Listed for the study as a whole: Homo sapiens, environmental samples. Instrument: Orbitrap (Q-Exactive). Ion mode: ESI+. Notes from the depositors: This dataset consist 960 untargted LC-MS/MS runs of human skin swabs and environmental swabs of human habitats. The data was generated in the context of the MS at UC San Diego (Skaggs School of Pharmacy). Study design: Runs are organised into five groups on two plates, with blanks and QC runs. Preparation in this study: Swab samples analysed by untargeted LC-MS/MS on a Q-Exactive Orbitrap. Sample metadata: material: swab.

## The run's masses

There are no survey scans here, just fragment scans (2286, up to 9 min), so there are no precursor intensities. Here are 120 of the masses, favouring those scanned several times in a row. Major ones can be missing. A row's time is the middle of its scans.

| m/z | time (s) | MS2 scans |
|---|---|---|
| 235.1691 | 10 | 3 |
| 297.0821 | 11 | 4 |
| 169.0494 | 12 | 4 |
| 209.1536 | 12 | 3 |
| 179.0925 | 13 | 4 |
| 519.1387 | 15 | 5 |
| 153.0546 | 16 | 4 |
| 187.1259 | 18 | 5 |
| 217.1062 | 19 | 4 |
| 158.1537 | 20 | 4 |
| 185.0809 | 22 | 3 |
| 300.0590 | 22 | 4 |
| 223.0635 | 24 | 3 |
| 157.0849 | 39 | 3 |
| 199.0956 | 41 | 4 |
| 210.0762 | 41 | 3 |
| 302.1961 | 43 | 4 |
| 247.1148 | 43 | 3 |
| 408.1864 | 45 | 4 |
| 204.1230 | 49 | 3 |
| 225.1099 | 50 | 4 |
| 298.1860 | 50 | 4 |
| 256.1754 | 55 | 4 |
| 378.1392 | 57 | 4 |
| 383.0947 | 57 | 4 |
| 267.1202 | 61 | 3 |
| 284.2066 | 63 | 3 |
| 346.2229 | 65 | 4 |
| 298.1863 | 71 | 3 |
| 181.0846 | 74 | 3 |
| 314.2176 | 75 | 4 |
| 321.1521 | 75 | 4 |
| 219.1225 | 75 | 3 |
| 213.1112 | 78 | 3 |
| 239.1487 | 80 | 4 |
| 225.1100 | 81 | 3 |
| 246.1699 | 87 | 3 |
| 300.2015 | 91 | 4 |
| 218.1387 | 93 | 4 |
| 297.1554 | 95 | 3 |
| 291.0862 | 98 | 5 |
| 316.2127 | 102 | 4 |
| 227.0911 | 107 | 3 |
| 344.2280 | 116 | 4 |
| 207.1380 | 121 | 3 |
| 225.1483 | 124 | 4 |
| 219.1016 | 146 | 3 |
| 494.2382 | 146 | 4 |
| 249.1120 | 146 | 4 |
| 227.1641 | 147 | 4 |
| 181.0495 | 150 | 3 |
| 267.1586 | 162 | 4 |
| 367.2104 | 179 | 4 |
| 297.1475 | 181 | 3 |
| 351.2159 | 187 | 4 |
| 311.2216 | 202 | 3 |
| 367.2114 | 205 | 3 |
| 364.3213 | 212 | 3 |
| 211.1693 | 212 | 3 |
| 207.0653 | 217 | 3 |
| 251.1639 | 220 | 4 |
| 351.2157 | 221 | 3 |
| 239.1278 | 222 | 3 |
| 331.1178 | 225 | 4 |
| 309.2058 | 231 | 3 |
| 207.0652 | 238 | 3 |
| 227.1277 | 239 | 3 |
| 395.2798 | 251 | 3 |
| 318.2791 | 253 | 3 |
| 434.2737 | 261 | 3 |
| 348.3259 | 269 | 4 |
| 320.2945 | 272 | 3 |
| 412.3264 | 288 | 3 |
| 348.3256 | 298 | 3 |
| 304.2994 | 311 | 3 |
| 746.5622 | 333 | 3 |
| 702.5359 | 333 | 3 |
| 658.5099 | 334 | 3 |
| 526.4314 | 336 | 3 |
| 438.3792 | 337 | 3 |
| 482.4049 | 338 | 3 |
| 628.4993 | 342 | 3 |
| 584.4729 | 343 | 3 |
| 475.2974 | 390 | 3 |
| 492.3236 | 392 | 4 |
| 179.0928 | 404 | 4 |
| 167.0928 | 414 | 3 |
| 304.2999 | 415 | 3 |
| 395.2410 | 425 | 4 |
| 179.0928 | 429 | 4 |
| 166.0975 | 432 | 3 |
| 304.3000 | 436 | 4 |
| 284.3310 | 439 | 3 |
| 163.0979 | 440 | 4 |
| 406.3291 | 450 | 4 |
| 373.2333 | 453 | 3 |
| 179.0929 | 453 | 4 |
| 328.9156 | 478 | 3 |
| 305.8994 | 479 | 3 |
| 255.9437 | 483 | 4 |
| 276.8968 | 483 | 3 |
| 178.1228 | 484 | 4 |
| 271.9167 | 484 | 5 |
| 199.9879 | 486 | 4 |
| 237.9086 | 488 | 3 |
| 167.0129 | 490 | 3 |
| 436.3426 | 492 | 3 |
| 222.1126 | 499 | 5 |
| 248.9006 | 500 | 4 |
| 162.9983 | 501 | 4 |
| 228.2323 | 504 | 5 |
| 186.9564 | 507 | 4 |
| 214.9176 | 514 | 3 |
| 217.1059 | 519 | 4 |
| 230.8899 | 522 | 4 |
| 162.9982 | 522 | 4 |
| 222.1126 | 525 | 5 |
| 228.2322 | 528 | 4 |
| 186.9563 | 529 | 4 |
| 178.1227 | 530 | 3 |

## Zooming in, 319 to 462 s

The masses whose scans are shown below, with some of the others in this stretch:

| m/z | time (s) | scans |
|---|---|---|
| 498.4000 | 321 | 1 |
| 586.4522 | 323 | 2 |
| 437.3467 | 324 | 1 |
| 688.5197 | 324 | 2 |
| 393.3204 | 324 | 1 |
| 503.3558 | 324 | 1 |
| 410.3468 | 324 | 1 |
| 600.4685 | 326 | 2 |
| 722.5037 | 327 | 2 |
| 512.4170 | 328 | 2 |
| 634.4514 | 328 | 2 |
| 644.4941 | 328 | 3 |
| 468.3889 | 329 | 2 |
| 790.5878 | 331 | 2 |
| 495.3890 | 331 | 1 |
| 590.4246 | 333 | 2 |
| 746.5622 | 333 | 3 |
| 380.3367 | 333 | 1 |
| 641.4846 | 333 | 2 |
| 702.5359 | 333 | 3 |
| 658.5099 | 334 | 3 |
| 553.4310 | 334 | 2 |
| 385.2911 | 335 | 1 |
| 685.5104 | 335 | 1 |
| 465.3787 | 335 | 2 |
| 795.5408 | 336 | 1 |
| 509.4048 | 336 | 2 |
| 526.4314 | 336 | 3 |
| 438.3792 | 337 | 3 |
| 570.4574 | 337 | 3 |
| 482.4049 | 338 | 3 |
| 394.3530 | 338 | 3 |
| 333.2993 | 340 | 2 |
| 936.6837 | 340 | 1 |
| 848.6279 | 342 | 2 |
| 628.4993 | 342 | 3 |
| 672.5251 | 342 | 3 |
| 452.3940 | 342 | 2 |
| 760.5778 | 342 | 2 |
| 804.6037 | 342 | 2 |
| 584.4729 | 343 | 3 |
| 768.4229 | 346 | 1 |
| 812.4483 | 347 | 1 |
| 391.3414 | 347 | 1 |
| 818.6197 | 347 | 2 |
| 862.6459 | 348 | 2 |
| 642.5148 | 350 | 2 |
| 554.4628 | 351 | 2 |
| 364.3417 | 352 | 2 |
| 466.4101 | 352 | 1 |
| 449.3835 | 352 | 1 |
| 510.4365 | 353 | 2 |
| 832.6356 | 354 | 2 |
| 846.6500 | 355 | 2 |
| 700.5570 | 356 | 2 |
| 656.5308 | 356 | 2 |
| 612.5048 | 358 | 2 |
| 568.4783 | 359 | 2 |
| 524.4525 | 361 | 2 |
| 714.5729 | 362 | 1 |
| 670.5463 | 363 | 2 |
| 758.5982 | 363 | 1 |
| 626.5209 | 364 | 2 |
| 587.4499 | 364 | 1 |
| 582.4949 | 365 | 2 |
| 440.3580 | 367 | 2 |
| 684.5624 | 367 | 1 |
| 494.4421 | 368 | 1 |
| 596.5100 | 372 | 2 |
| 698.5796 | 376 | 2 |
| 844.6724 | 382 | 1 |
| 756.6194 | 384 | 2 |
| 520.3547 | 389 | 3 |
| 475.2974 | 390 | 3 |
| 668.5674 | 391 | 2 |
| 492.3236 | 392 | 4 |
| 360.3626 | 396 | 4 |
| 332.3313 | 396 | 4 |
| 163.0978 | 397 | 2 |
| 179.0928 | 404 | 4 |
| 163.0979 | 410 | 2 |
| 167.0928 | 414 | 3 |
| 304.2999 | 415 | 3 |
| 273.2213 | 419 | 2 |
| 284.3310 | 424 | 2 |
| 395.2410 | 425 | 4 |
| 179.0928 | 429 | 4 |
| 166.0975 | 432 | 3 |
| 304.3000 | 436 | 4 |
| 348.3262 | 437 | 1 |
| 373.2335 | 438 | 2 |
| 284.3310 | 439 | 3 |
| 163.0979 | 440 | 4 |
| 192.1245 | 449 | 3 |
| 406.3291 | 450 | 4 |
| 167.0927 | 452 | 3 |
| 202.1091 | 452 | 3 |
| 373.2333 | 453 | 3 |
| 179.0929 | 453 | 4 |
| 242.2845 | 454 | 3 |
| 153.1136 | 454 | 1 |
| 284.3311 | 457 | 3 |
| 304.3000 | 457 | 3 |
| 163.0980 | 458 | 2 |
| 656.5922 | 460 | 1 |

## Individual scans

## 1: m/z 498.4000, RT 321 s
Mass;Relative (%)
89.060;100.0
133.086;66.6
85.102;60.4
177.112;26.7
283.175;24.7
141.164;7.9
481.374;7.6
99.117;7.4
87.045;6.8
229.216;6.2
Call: [M+NH4]+ of C25H52O8; a weak lead is CCCCCCCCCCCOCCOCCOCCOCCOCCOCCOCCO or something close to it. Estimated probability 0.54. Class: Organooxygen compounds.
Peaks:
- 481.374 C25H53O8+ (NH3 lost)
- 283.175 C12H27O7+
- 229.216 C14H29O2+
- 177.112 C8H17O4+
- 141.164 C10H21+
- 99.117 C7H15+
- 89.060 C4H9O2+
- 87.045 C4H7O2+
- 85.102 C6H13+

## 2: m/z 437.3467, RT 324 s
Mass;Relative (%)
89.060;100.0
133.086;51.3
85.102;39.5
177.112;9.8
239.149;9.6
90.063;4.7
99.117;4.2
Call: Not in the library, but it fragments like Laureth-5 (CCCCCCCCCCCCOCCOCCOCCOCCOCCO) offset by +30.0106 = +CH2O. Likely C23H48O7, observed as [M+H]+. The link is tentative.
Peaks:
- 239.149 C10H23O6+
- 177.112 C8H17O4+
- 99.117 C7H15+
- 89.060 C4H9O2+
- 85.102 C6H13+

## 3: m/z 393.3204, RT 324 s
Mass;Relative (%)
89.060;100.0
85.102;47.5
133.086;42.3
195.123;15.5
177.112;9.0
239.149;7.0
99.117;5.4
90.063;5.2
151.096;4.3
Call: [M+H]+ of C21H44O6; a weak lead is 2-[2-[2-[2-(2-undecoxyethoxy)ethoxy]ethoxy]ethoxy]ethanol, CCCCCCCCCCCOCCOCCOCCOCCOCCO or something close to it. Estimated probability 0.51.
Peaks:
- 239.149 C10H23O6+
- 195.123 C8H19O5+
- 151.096 C6H15O4+
- 99.117 C7H15+
- 85.102 C6H13+

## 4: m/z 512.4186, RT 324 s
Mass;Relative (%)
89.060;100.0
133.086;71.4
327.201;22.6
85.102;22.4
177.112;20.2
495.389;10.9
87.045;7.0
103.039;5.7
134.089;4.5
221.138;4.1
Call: [M+NH4]+ of C26H54O8; a weak lead is Dodecylheptaglycol, CCCCCCCCCCCCOCCOCCOCCOCCOCCOCCOCCO or something close to it. Estimated probability 0.70.
Peaks:
- 495.389 C26H55O8+ (NH3 lost)
- 327.201 C14H31O8+
- 221.138 C10H21O5+
- 177.112 C8H17O4+
- 103.039 C4H7O3+
- 89.060 C4H9O2+
- 87.045 C4H7O2+
- 85.102 C6H13+

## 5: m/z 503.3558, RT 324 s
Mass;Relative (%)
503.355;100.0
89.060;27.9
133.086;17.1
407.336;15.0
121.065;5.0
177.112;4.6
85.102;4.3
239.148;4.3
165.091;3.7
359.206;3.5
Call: Comes out with scan 1, and the two masses fit one molecule, C25H52O8, as [M+NH4]+ there and [M+Na]+ here. So this ion is probably C25H52NaO8+.
Peaks:
- 503.355 C25H52NaO8+ (precursor)
- 407.336 C22H47O6+ (C3H5NaO2 lost)
- 239.148 C10H23O6+
- 177.112 C8H17O4+
- 165.091 C10H13O2+
- 121.065 C8H9O+
- 89.060 C4H9O2+
- 85.102 C6H13+

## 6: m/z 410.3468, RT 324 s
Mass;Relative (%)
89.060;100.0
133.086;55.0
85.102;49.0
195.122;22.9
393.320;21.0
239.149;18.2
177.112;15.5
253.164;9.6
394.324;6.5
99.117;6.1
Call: Appears at about the same time as scan 3, and together they fit one molecule, C21H44O6, as [M+H]+ there and [M+NH4]+ here. So this ion is probably C21H48NO6+.
Structure candidates for C21H44O6 [M+NH4]+, most likely first:
- 0.11 2-[2-[2-[2-(2-undecoxyethoxy)ethoxy]ethoxy]ethoxy]ethanol, CCCCCCCCCCCOCCOCCOCCOCCOCCO
- 0.06 CCCCCCCCCCOCC(C)OCCOCCOCCOCCO (in silico)
- 0.05 CCCCCCCCCCOCCCOCCOCCOCCOCCO (in silico)
- 0.78 other
Peaks:
- 393.320 C21H45O6+ (NH3 lost)
- 253.164 C11H25O6+
- 239.149 C10H23O6+
- 195.122 C8H19O5+
- 99.117 C7H15+
- 85.102 C6H13+

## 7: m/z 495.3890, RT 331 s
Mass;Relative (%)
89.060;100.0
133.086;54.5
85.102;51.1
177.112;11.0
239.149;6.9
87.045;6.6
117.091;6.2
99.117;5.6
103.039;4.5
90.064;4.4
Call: Elutes with scan 4, and the two masses fit one molecule, C26H54O8, as [M+NH4]+ there and [M+H]+ here. So this ion is probably C26H55O8+.
Peaks:
- 239.149 C10H23O6+
- 177.112 C8H17O4+
- 117.091 C6H13O2+
- 103.039 C4H7O3+
- 99.117 C7H15+
- 89.060 C4H9O2+
- 87.045 C4H7O2+
- 85.102 C6H13+

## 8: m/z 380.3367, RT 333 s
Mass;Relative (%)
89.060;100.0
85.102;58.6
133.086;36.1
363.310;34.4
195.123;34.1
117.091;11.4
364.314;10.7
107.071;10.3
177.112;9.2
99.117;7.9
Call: [M+NH4]+ of C20H42O5; probably 3,6,9,12-Tetraoxatetracosan-1-ol, CCCCCCCCCCCCOCCOCCOCCOCCO or a near isomer. Estimated probability 0.81.
Peaks:
- 363.310 C20H43O5+ (NH3 lost)
- 195.123 C8H19O5+
- 117.091 C6H13O2+
- 107.071 C4H11O3+
- 99.117 C7H15+
- 85.102 C6H13+

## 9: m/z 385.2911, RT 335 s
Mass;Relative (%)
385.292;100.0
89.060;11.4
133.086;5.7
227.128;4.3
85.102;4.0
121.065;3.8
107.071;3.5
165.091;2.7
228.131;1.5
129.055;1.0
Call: Comes out with scan 8, and the two masses fit one molecule, C20H42O5, as [M+NH4]+ there and [M+Na]+ here. [M+Na]+ of C20H42O5; a weak lead is 3,6,9,12-Tetraoxatetracosan-1-ol, CCCCCCCCCCCCOCCOCCOCCOCCO or something close to it. This ion alone may not settle the call. Estimated probability 0.51.
Peaks:
- 385.292 C20H42NaO5+ (precursor)
- 129.055 C6H9O3+
- 121.065 C8H9O+
- 107.071 C4H11O3+
- 85.102 C6H13+

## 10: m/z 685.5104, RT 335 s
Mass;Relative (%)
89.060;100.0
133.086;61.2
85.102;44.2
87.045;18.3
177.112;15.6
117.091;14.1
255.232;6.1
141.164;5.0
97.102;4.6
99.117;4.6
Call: Tentative composition C35H73O12+. This ion alone may not settle the call. Estimated probability 0.61.
Peaks:
- 255.232 C16H31O2+
- 177.112 C8H17O4+
- 141.164 C10H21+
- 117.091 C6H13O2+
- 99.117 C7H15+
- 97.102 C7H13+
- 89.060 C4H9O2+
- 87.045 C4H7O2+
- 85.102 C6H13+

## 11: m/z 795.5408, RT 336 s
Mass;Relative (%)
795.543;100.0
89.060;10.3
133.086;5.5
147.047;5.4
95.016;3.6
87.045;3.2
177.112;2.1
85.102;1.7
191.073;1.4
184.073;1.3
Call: Tentative composition C39H80NaO14+. This ion alone may not settle the call. Estimated probability 0.50.
Peaks:
- 795.543 C39H80NaO14+ (precursor)
- 177.112 C8H17O4+
- 89.060 C4H9O2+
- 87.045 C4H7O2+
- 85.102 C6H13+

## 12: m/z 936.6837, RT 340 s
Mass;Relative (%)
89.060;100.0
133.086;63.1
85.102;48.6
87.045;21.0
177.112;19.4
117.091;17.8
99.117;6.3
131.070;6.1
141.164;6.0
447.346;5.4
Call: Ion C46H98NO17+, likely [M+NH4]+ of C46H94O17; structure open. Estimated probability 0.95. Class: Organooxygen compounds.
Structure candidates for C46H94O17 [M+NH4]+, most likely first:
- 0.16 CCCCCCCCCCOCC(C)OCC(C)OCC(C)OCC(C)OCCOCCOCCOCCOCCOCCOCCOCCOCCOCCOCCOCCO (in silico)
- 0.84 other
Peaks:
- 447.346 C28H47O4+
- 177.112 C8H17O4+
- 141.164 C10H21+
- 131.070 C6H11O3+
- 117.091 C6H13O2+
- 99.117 C7H15+
- 89.060 C4H9O2+
- 87.045 C4H7O2+
- 85.102 C6H13+

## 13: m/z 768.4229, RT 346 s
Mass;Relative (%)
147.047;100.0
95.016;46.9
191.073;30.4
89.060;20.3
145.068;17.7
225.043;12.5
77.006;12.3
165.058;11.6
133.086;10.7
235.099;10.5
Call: By mass alone: 89.060 C4H9O2+. Commonly read as 89.060 (polyethylene glycol unit), though other structures fit.

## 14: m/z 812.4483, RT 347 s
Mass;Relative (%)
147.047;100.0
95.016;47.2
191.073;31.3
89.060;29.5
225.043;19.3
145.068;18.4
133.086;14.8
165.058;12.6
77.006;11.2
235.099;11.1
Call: By mass alone: 89.060 C4H9O2+. Commonly read as 89.060 (polyethylene glycol unit), though other structures fit.

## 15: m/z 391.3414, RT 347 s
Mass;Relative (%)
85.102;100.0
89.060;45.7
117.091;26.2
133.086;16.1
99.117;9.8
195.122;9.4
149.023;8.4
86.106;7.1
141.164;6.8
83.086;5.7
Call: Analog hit: 3,6,9,12-Tetraoxatetracosan-1-ol | CCCCCCCCCCCCOCCOCCOCCOCCO | [M+H]+ | delta +28.0313 | +C2H4. So [M+H]+ of C22H46O5. The link is tentative.
Peaks:
- 195.122 C8H19O5+
- 141.164 C10H21+
- 117.091 C6H13O2+
- 99.117 C7H15+
- 85.102 C6H13+
- 83.086 C6H11+

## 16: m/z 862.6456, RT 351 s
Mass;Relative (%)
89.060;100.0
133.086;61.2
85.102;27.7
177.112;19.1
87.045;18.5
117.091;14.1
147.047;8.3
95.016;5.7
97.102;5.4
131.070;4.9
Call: Ion C43H92NO15+, likely [M+NH4]+ of C43H88O15; structure open. Estimated probability 0.96.
Peaks:
- 177.112 C8H17O4+
- 131.070 C6H11O3+
- 117.091 C6H13O2+
- 97.102 C7H13+
- 89.060 C4H9O2+
- 87.045 C4H7O2+
- 85.102 C6H13+

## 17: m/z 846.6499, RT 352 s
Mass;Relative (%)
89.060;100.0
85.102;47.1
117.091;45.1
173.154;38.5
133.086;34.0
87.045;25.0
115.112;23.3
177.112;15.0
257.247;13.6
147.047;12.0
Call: Ion C43H92NO14+, likely [M+NH4]+ of C43H88O14; structure open. Estimated probability 0.90.
Peaks:
- 257.247 C16H33O2+
- 177.112 C8H17O4+
- 173.154 C10H21O2+
- 117.091 C6H13O2+
- 115.112 C7H15O+
- 89.060 C4H9O2+
- 87.045 C4H7O2+
- 85.102 C6H13+

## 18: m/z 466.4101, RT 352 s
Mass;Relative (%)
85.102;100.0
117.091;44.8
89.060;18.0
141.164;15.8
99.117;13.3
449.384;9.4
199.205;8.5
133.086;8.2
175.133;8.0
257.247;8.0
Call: Ion C25H56NO6+, likely [M+NH4]+ of C25H52O6; structure open. Estimated probability 0.97. Class: Organooxygen compounds.
Structure candidates for C25H52O6 [M+NH4]+, most likely first:
- 0.19 CCCCCCCCCCOCC(C)OCC(C)OCC(C)OCC(C)OCC(C)O (in silico)
- 0.04 CCCCCCCCCCOC(C)COC(C)COC(C)COC(C)COC(C)CO
- 0.77 other
Peaks:
- 449.384 C25H53O6+ (NH3 lost)
- 199.205 C13H27O+
- 175.133 C9H19O3+
- 141.164 C10H21+
- 117.091 C6H13O2+
- 99.117 C7H15+
- 85.102 C6H13+

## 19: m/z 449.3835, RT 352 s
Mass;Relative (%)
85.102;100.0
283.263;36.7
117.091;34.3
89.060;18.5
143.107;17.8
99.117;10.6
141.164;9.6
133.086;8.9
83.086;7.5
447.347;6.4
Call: Appears at about the same time as scan 18, and the two masses fit one molecule, C25H52O6, as [M+NH4]+ there and [M+H]+ here. [M+H]+ of C25H52O6; a weak lead is CCCCCCCCCCCCCCCOCCOCCOCCOCCOCCO or something close to it. Estimated probability 0.51. Class: Organooxygen compounds.
Structure candidates for C25H52O6 [M+H]+, most likely first:
- 0.26 CCCCCCCCCCCCCCCOCCOCCOCCOCCOCCO
- 0.04 CC(C)CCCC(C)CCCC(C)CCOCCOCCOCCOCCOCCO
- 0.70 other
Peaks:
- 143.107 C8H15O2+
- 141.164 C10H21+
- 117.091 C6H13O2+
- 99.117 C7H15+
- 85.102 C6H13+
- 83.086 C6H11+

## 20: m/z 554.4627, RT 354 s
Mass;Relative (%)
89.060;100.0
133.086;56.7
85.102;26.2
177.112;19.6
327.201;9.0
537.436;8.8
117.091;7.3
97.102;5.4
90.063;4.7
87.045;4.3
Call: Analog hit: Polidocanol | CCCCCCCCCCCCOCCOCCOCCOCCOCCOCCOCCOCCOCCO | [M+NH4]+ | delta -46.0055 | -CH2O2. So [M+NH4]+ of C29H60O8. Treat the relationship as a lead only.
Peaks:
- 537.436 C29H61O8+ (NH3 lost)
- 327.201 C14H31O8+
- 117.091 C6H13O2+
- 97.102 C7H13+
- 87.045 C4H7O2+
- 85.102 C6H13+

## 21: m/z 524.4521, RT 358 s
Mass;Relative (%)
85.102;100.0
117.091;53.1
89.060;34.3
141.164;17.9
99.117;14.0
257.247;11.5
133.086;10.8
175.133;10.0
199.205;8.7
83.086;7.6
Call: Ion C28H62NO7+, likely [M+NH4]+ of C28H58O7; structure open. Estimated probability 0.96.
Structure candidates for C28H58O7 [M+NH4]+, most likely first:
- 0.22 CCCCCCCCCCOCC(C)OCC(C)OCC(C)OCC(C)OCC(C)OCC(C)O (in silico)
- 0.78 other
Peaks:
- 257.247 C16H33O2+
- 199.205 C13H27O+
- 175.133 C9H19O3+
- 141.164 C10H21+
- 117.091 C6H13O2+
- 99.117 C7H15+
- 85.102 C6H13+
- 83.086 C6H11+

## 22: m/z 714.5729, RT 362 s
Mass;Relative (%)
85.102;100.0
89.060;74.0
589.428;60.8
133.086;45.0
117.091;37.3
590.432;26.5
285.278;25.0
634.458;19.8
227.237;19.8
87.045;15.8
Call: Ion C37H80NO11+, likely [M+NH4]+ of C37H76O11; structure open. Estimated probability 0.94. Class: Organooxygen compounds.
Structure candidates for C37H76O11 [M+NH4]+, most likely first:
- 0.18 CCCCCCCCCCCCCCOCC(C)OCC(C)OCC(C)OCCOCCOCCOCCOCCOCCOCCO
- 0.08 CCCCCCCCCCCCCOCC(C)OCC(C)OCC(C)OCC(C)OCCOCCOCCOCCOCCOCCO
- 0.74 other
Peaks:
- 285.278 C18H37O2+
- 227.237 C15H31O+
- 117.091 C6H13O2+
- 87.045 C4H7O2+
- 85.102 C6H13+

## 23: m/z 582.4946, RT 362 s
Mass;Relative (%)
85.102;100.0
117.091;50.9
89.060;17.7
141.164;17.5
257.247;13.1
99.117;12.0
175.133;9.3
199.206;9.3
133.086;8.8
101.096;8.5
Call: Ion C31H68NO8+, likely [M+NH4]+ of C31H64O8; structure open. Estimated probability 0.94.
Structure candidates for C31H64O8 [M+NH4]+, most likely first:
- 0.19 CCCCCCCCCCOCC(C)OCC(C)OCC(C)OCC(C)OCC(C)OCC(C)OCC(C)O (in silico)
- 0.81 other
Peaks:
- 257.247 C16H33O2+
- 199.206 C13H27O+
- 175.133 C9H19O3+
- 141.164 C10H21+
- 117.091 C6H13O2+
- 101.096 C6H13O+
- 99.117 C7H15+
- 85.102 C6H13+

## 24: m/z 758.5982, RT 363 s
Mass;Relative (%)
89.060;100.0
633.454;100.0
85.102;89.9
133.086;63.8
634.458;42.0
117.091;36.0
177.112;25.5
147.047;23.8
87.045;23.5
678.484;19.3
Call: Ion C39H84NO12+, likely [M+NH4]+ of C39H80O12; structure open. Estimated probability 0.87.
Structure candidates for C39H80O12 [M+NH4]+, most likely first:
- 0.15 CCCCCCCCCCCCOCC(C)OCC(C)OCC(C)OCC(C)OCC(C)OCCOCCOCCOCCOCCOCCO
- 0.05 CCCCCCCCCCCCCCOCC(C)OCC(C)OCC(C)OCCOCCOCCOCCOCCOCCOCCOCCO (in silico)
- 0.80 other
Peaks:
- 177.112 C8H17O4+
- 117.091 C6H13O2+
- 89.060 C4H9O2+
- 87.045 C4H7O2+
- 85.102 C6H13+

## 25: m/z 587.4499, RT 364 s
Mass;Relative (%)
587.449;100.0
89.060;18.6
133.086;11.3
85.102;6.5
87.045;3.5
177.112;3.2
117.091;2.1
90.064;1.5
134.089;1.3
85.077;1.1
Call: Appears at about the same time as scan 23, and together they fit one molecule, C31H64O8, as [M+NH4]+ there and [M+Na]+ here. That would make the ion C31H64NaO8+.
Peaks:
- 587.449 C31H64NaO8+ (precursor)
- 117.091 C6H13O2+
- 87.045 C4H7O2+
- 85.102 C6H13+

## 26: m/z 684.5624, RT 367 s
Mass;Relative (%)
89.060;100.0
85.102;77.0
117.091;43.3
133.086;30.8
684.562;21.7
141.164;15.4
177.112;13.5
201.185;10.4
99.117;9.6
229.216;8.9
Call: Ion C36H78NO10+, likely [M+NH4]+ of C36H74O10; structure open. Estimated probability 0.76.
Structure candidates for C36H74O10 [M+NH4]+, most likely first:
- 0.07 CCCCCCCCCCOCC(C)OCC(C)OCC(C)OCC(C)OCC(C)OCC(C)OCC(C)OCCOCCOC (in silico)
- 0.05 CCCCCCCCCCCCOCC(C)OCC(C)OCC(C)OCC(C)OCC(C)OCC(C)OCCOCCOCCO
- 0.88 other
Peaks:
- 684.562 C36H78NO10+ (precursor)
- 229.216 C14H29O2+
- 201.185 C12H25O2+
- 141.164 C10H21+
- 117.091 C6H13O2+
- 99.117 C7H15+
- 85.102 C6H13+

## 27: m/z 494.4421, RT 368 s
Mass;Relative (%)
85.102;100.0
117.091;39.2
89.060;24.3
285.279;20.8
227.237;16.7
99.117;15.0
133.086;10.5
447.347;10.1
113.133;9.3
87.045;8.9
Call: Ion C27H60NO6+, likely [M+NH4]+ of C27H56O6; structure open. Estimated probability 0.96.
Structure candidates for C27H56O6 [M+NH4]+, most likely first:
- 0.20 CCCCCCCCCCCCOCC(C)OCC(C)OCC(C)OCC(C)OCC(C)O (in silico)
- 0.07 CCCCCCCCCCCCOC(C)COC(C)COC(C)COC(C)COC(C)CO
- 0.73 other
Peaks:
- 227.237 C15H31O+
- 117.091 C6H13O2+
- 113.133 C8H17+
- 99.117 C7H15+
- 87.045 C4H7O2+
- 85.102 C6H13+

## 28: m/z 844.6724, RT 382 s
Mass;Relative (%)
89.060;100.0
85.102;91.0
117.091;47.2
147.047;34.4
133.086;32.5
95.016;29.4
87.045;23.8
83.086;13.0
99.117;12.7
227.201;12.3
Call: Ion C44H94NO13+, likely [M+NH4]+ of C44H90O13; structure open. Estimated probability 0.89. Class: Organooxygen compounds.
Structure candidates for C44H90O13 [M+NH4]+, most likely first:
- 0.11 CCCCCCCCCCCCCCOCC(C)OCC(C)OCC(C)OCC(C)OCC(C)OCC(C)OCCOCCOCCOCCOCCOCCO
- 0.89 other
Peaks:
- 227.201 C14H27O2+
- 117.091 C6H13O2+
- 99.117 C7H15+
- 87.045 C4H7O2+
- 85.102 C6H13+
- 83.086 C6H11+

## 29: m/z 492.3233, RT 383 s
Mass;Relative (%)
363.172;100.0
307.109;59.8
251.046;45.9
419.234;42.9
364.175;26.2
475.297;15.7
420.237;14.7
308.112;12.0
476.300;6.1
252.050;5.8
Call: Tentatively bis(2,4-ditert-butylphenyl) hydrogen phosphate, CC(C)(C)c1ccc(OP(=O)(O)Oc2ccc(C(C)(C)C)cc2C(C)(C)C)c(C(C)(C)C)c1 (C28H43O4P, [M+NH4]+). Estimated probability 0.64.
Structure candidates for C28H43O4P [M+NH4]+, most likely first:
- 0.64 bis(2,4-ditert-butylphenyl) hydrogen phosphate, CC(C)(C)c1ccc(OP(=O)(O)Oc2ccc(C(C)(C)C)cc2C(C)(C)C)c(C(C)(C)C)c1
- 0.04 bis(2,6-ditert-butylphenyl) hydrogen phosphate, CC(C)(C)c1cccc(C(C)(C)C)c1OP(=O)(O)Oc1c(C(C)(C)C)cccc1C(C)(C)C
- 0.03 bis(3,5-ditert-butylphenyl) hydrogen phosphate, CC(C)(C)c1cc(OP(=O)(O)Oc2cc(C(C)(C)C)cc(C(C)(C)C)c2)cc(C(C)(C)C)c1
- 0.29 other
Peaks:
- 475.297 C28H44O4P+ (NH3 lost)
- 419.234 C24H36O4P+ (C4H11N lost)
- 363.172 C20H28O4P+
- 307.109 C16H20O4P+
- 251.046 C12H12O4P+

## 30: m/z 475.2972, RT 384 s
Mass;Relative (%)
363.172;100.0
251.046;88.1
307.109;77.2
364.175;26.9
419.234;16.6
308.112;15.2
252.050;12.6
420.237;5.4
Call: Appears at about the same time as scan 29, and the two masses fit one molecule, C28H43O4P, as [M+NH4]+ there and [M+H]+ here. That would make the ion C28H44O4P+.
Peaks:
- 419.234 C24H36O4P+ (C4H8 lost)
- 363.172 C20H28O4P+
- 307.109 C16H20O4P+
- 251.046 C12H12O4P+

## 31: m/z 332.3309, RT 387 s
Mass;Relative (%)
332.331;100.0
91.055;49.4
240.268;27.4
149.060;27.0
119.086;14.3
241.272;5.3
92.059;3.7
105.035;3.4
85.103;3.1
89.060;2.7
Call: Ion formula C23H42N+; adduct and structure open. Estimated probability 1.00.
Peaks:
- 332.331 C23H42N+ (precursor)
- 240.268 C16H34N+ (C7H8 lost)
- 119.086 C9H11+
- 91.055 C7H7+

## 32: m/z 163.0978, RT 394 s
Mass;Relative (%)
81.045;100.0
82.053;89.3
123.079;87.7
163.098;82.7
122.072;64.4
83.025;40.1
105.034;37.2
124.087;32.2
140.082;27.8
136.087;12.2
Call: Ion formula C8H11N4+; adduct and structure open. Estimated probability 1.00.
Peaks:
- 163.098 C8H11N4+ (precursor)
- 136.087 C7H10N3+ (HCN lost)
- 124.087 C6H10N3+ (C2HN lost)
- 123.079 C6H9N3+•
- 122.072 C6H8N3+ (C2H3N lost)
- 81.045 C4H5N2+ (C4H6N2 lost)

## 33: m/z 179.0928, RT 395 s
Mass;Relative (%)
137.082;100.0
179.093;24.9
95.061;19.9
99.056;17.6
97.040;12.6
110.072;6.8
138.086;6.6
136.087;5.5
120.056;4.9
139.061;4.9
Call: Ion formula C8H11N4O+; adduct and structure open. Estimated probability 0.96.
Peaks:
- 179.093 C8H11N4O+ (precursor)
- 139.061 C5H7N4O+ (C3H4 lost)
- 137.082 C6H9N4+ (C2H2O lost)
- 136.087 C7H10N3+ (HNCO lost)
- 120.056 C6H6N3+ (C2H5NO lost)
- 110.072 C5H8N3+ (C3H3NO lost)
- 99.056 C4H7N2O+ (C4H4N2 lost)
- 97.040 C4H5N2O+ (C4H6N2 lost)
- 95.061 C5H7N2+ (C3H4N2O lost)

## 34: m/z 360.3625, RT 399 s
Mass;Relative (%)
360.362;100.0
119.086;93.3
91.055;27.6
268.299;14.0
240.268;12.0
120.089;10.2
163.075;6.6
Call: Ion formula C25H46N+; adduct and structure open. Estimated probability 0.99.
Peaks:
- 360.362 C25H46N+ (precursor)
- 268.299 C18H38N+ (C7H8 lost)
- 240.268 C16H34N+
- 119.086 C9H11+
- 91.055 C7H7+

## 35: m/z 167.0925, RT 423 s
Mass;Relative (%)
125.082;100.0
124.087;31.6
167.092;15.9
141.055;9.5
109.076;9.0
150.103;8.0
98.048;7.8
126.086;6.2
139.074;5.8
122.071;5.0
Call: Ion formula C7H11N4O+; adduct and structure open. Estimated probability 0.98.
Peaks:
- 167.092 C7H11N4O+ (precursor)
- 125.082 C5H9N4+ (C2H2O lost)
- 124.087 C6H10N3+ (HNCO lost)
- 122.071 C6H8N3+ (CH3NO lost)
- 109.076 C6H9N2+ (CH2N2O lost)

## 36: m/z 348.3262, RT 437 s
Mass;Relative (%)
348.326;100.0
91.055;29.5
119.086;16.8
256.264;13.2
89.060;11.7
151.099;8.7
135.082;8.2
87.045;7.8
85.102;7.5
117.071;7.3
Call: By mass alone: 119.086 C9H11+, 91.055 C7H7+, 89.060 C4H9O2+. Commonly read as 91.055 (benzyl or tropylium), 89.060 (polyethylene glycol unit), though other structures fit.

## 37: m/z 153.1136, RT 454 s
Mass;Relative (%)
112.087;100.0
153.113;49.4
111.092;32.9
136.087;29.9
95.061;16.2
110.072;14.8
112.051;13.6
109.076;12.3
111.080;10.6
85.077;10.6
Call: Ion formula C7H13N4+; adduct and structure open. Estimated probability 1.00.
Peaks:
- 153.113 C7H13N4+ (precursor)
- 136.087 C7H10N3+ (NH3 lost)
- 112.087 C5H10N3+ (C2H3N lost)
- 111.092 C6H11N2+ (CH2N2 lost)
- 110.072 C5H8N3+ (C2H5N lost)
- 109.076 C6H9N2+ (CH4N2 lost)
- 95.061 C5H7N2+ (C2H6N2 lost)
- 85.077 C4H9N2+ (C3H4N2 lost)

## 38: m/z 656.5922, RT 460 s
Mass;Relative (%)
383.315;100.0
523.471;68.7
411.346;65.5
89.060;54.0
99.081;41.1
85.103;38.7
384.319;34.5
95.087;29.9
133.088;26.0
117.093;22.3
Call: By mass alone: 99.081 C6H11O+, 89.060 C4H9O2+. Commonly read as 89.060 (polyethylene glycol unit), though other structures fit.

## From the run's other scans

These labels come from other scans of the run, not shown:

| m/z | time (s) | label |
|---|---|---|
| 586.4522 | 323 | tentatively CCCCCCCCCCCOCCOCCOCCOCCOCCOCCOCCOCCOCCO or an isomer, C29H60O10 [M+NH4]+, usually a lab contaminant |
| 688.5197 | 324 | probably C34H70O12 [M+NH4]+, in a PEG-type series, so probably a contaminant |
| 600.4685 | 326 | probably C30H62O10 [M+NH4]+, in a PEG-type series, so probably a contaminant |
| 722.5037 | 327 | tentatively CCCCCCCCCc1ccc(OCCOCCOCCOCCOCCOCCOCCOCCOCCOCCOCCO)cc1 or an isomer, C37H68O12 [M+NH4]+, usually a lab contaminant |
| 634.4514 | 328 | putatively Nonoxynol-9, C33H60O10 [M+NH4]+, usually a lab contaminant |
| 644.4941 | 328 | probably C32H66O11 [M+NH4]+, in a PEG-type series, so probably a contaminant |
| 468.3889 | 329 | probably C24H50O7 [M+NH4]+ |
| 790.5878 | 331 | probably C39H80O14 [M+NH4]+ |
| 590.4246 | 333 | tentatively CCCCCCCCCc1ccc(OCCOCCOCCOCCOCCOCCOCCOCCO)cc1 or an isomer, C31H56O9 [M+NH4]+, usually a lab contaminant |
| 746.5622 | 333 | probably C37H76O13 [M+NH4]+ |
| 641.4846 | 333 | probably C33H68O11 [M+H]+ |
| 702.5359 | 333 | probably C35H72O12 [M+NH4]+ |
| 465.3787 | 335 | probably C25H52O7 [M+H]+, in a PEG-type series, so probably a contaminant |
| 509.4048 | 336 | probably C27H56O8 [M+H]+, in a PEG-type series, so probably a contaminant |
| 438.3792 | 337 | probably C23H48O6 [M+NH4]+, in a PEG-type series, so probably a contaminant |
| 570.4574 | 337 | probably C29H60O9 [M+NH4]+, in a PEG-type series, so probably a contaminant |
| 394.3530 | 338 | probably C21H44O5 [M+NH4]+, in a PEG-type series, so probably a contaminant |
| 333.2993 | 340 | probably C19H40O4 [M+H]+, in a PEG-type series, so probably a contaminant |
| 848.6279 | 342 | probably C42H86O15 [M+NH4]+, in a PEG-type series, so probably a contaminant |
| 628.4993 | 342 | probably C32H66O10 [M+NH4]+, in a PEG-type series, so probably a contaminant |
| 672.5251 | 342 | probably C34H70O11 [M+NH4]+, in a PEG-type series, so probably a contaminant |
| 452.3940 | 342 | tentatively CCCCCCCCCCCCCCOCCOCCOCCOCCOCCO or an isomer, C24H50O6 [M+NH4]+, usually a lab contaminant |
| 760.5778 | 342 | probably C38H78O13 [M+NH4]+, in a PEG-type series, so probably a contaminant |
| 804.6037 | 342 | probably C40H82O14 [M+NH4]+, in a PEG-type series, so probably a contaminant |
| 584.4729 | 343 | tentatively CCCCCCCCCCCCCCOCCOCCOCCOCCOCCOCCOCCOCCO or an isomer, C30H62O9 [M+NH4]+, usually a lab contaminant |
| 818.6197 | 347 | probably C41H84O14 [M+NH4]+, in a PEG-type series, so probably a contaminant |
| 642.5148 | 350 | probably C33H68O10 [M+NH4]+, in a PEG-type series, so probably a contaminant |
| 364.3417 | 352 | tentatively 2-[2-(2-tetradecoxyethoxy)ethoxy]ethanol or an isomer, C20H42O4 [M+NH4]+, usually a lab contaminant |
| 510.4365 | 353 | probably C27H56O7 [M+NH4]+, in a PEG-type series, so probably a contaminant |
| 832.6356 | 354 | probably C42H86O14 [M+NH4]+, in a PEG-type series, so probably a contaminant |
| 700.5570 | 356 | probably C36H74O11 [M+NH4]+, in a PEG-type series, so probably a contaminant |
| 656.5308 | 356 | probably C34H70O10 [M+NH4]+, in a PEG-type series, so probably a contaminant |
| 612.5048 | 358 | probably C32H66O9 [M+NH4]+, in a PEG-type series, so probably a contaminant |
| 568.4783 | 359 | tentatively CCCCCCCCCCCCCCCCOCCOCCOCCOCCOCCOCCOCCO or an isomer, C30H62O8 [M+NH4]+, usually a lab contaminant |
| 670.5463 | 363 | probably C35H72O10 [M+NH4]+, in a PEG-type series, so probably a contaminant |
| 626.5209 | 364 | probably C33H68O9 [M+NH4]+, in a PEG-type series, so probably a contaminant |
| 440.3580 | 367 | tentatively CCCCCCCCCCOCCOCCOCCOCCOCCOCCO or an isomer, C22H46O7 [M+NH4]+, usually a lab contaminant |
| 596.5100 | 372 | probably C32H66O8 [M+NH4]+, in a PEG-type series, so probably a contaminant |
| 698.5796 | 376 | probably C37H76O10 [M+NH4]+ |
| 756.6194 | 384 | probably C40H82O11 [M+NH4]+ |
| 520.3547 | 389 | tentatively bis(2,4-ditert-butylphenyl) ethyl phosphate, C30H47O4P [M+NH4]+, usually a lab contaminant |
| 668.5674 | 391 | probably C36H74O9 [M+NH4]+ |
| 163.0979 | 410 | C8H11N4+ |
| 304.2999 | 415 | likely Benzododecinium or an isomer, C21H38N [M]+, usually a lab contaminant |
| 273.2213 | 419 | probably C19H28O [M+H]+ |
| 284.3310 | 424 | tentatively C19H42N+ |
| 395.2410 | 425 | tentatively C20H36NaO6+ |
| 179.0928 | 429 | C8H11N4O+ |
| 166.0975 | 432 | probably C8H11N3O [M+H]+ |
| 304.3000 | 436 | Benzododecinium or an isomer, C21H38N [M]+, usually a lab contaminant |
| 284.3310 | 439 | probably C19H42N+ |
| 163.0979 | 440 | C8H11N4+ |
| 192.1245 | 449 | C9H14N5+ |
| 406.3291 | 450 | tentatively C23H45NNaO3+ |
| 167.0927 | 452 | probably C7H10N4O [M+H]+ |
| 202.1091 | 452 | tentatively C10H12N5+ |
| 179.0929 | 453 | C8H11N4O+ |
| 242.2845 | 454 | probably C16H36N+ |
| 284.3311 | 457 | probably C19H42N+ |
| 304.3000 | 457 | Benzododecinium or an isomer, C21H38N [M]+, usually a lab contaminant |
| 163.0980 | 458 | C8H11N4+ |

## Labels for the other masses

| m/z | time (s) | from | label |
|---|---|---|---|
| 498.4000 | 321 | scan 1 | tentatively CCCCCCCCCCCOCCOCCOCCOCCOCCOCCOCCO or an isomer, C25H52O8 [M+NH4]+, usually a lab contaminant |
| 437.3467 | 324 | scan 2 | probably C23H48O7 [M+H]+, in a PEG-type series, so probably a contaminant |
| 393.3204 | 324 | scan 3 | tentatively 2-[2-[2-[2-(2-undecoxyethoxy)ethoxy]ethoxy]ethoxy]ethanol or an isomer, C21H44O6 [M+H]+, usually a lab contaminant |
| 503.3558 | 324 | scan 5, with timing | probably [M+Na]+ of the molecule that gives 498.4000 (tentatively CCCCCCCCCCCOCCOCCOCCOCCOCCOCCOCCO or an isomer), usually a lab contaminant |
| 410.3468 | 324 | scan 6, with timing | probably [M+NH4]+ of the molecule that gives 393.3204 (C21H44O6), usually a lab contaminant |
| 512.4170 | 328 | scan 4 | tentatively Dodecylheptaglycol or an isomer, C26H54O8 [M+NH4]+, usually a lab contaminant |
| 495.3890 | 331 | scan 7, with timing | probably [M+H]+ of the molecule that gives 512.4170 (tentatively Dodecylheptaglycol or an isomer), usually a lab contaminant |
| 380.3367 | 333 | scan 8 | likely 3,6,9,12-Tetraoxatetracosan-1-ol or an isomer, C20H42O5 [M+NH4]+, usually a lab contaminant |
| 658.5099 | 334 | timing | probably [M+NH4]+ of the molecule that gives 641.4846 (C33H68O11) |
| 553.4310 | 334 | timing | probably [M+H]+ of the molecule that gives 570.4574 (C29H60O9), in a PEG-type series, so probably a contaminant |
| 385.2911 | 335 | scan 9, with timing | probably [M+Na]+ of the molecule that gives 380.3367 (likely 3,6,9,12-Tetraoxatetracosan-1-ol or an isomer), usually a lab contaminant |
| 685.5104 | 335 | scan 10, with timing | probably [M+H]+ of the molecule that gives 702.5359 (C35H72O12) |
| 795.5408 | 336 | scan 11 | tentatively C39H80NaO14+ |
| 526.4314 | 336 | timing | probably [M+NH4]+ of the molecule that gives 509.4048 (C27H56O8), in a PEG-type series, so probably a contaminant |
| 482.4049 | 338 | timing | probably [M+NH4]+ of the molecule that gives 465.3787 (C25H52O7), in a PEG-type series, so probably a contaminant |
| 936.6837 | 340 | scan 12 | probably C46H94O17 [M+NH4]+, in a PEG-type series, so probably a contaminant |
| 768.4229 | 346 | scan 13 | unlabelled |
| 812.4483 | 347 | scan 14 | unlabelled |
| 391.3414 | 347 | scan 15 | probably C22H46O5 [M+H]+ |
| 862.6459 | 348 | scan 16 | probably C43H88O15 [M+NH4]+, in a PEG-type series, so probably a contaminant |
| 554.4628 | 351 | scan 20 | probably C29H60O8 [M+NH4]+, in a PEG-type series, so probably a contaminant |
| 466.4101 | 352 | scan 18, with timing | probably [M+NH4]+ of the molecule that gives 449.3835 (tentatively CCCCCCCCCCCCCCCOCCOCCOCCOCCOCCO or an isomer), usually a lab contaminant |
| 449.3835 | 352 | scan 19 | tentatively CCCCCCCCCCCCCCCOCCOCCOCCOCCOCCO or an isomer, C25H52O6 [M+H]+, usually a lab contaminant |
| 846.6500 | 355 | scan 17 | probably C43H88O14 [M+NH4]+, in a PEG-type series, so probably a contaminant |
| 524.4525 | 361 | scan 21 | probably C28H58O7 [M+NH4]+, in a PEG-type series, so probably a contaminant |
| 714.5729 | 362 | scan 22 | probably C37H76O11 [M+NH4]+, in a PEG-type series, so probably a contaminant |
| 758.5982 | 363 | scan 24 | probably C39H80O12 [M+NH4]+, in a PEG-type series, so probably a contaminant |
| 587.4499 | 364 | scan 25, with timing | probably [M+Na]+ of the molecule that gives 582.4949 (C31H64O8), in a PEG-type series, so probably a contaminant |
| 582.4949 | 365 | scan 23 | probably C31H64O8 [M+NH4]+, in a PEG-type series, so probably a contaminant |
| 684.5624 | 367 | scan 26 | probably C36H74O10 [M+NH4]+, in a PEG-type series, so probably a contaminant |
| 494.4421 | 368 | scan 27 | probably C27H56O6 [M+NH4]+ |
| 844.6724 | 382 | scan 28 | probably C44H90O13 [M+NH4]+ |
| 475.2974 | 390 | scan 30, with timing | probably [M+H]+ of the molecule that gives 492.3236 (C28H43O4P), usually a lab contaminant |
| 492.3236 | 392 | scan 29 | tentatively bis(2,4-ditert-butylphenyl) hydrogen phosphate, C28H43O4P [M+NH4]+, usually a lab contaminant |
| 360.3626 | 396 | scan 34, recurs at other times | C25H46N+ (perhaps background, or a peak's tail) |
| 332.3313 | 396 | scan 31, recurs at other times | C23H42N+ (perhaps background, or a peak's tail) |
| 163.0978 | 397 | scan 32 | C8H11N4+ |
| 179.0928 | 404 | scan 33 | C8H11N4O+ |
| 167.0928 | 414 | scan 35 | C7H11N4O+ |
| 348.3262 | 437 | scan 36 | unlabelled |
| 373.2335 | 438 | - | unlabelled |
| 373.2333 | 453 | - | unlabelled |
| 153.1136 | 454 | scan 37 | C7H13N4+ |
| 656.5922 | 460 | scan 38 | unlabelled |

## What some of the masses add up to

- At 321 s, 2 masses probably come from one molecule, tentatively CCCCCCCCCCCOCCOCCOCCOCCOCCOCCOCCO or an isomer (C25H52O8), usually a lab contaminant: 498.4000 [M+NH4]+ and 503.3558 [M+Na]+.
- At 324 s, 2 masses probably come from one molecule, tentatively 2-[2-[2-[2-(2-undecoxyethoxy)ethoxy]ethoxy]ethoxy]ethanol or an isomer (C21H44O6), usually a lab contaminant: 393.3204 [M+H]+ and 410.3468 [M+NH4]+.
- At 328 s, 2 masses probably come from one molecule, tentatively Dodecylheptaglycol or an isomer (C26H54O8), usually a lab contaminant: 512.4170 [M+NH4]+ and 495.3890 [M+H]+.
- At 333 s, 2 masses probably come from one molecule, likely 3,6,9,12-Tetraoxatetracosan-1-ol or an isomer (C20H42O5), usually a lab contaminant: 380.3367 [M+NH4]+ and 385.2911 [M+Na]+.
- At 333 s, 2 masses probably come from one molecule, C33H68O11: 641.4846 [M+H]+ and 658.5099 [M+NH4]+.
- At 333 s, 2 masses probably come from one molecule, C35H72O12: 702.5359 [M+NH4]+ and 685.5104 [M+H]+.
- At 335 s, 2 masses probably come from one molecule, C25H52O7, in a PEG-type series, so probably a contaminant: 465.3787 [M+H]+ and 482.4049 [M+NH4]+.
- At 336 s, 2 masses probably come from one molecule, C27H56O8, in a PEG-type series, so probably a contaminant: 509.4048 [M+H]+ and 526.4314 [M+NH4]+.
- At 337 s, 2 masses probably come from one molecule, C29H60O9, in a PEG-type series, so probably a contaminant: 570.4574 [M+NH4]+ and 553.4310 [M+H]+.
- At 352 s, 2 masses probably come from one molecule, tentatively CCCCCCCCCCCCCCCOCCOCCOCCOCCOCCO or an isomer (C25H52O6), usually a lab contaminant: 449.3835 [M+H]+ and 466.4101 [M+NH4]+.
- At 365 s, 2 masses probably come from one molecule, C31H64O8, in a PEG-type series, so probably a contaminant: 582.4949 [M+NH4]+ and 587.4499 [M+Na]+.
- At 392 s, 2 masses probably come from one molecule, tentatively bis(2,4-ditert-butylphenyl) hydrogen phosphate (C28H43O4P), usually a lab contaminant: 492.3236 [M+NH4]+ and 475.2974 [M+H]+.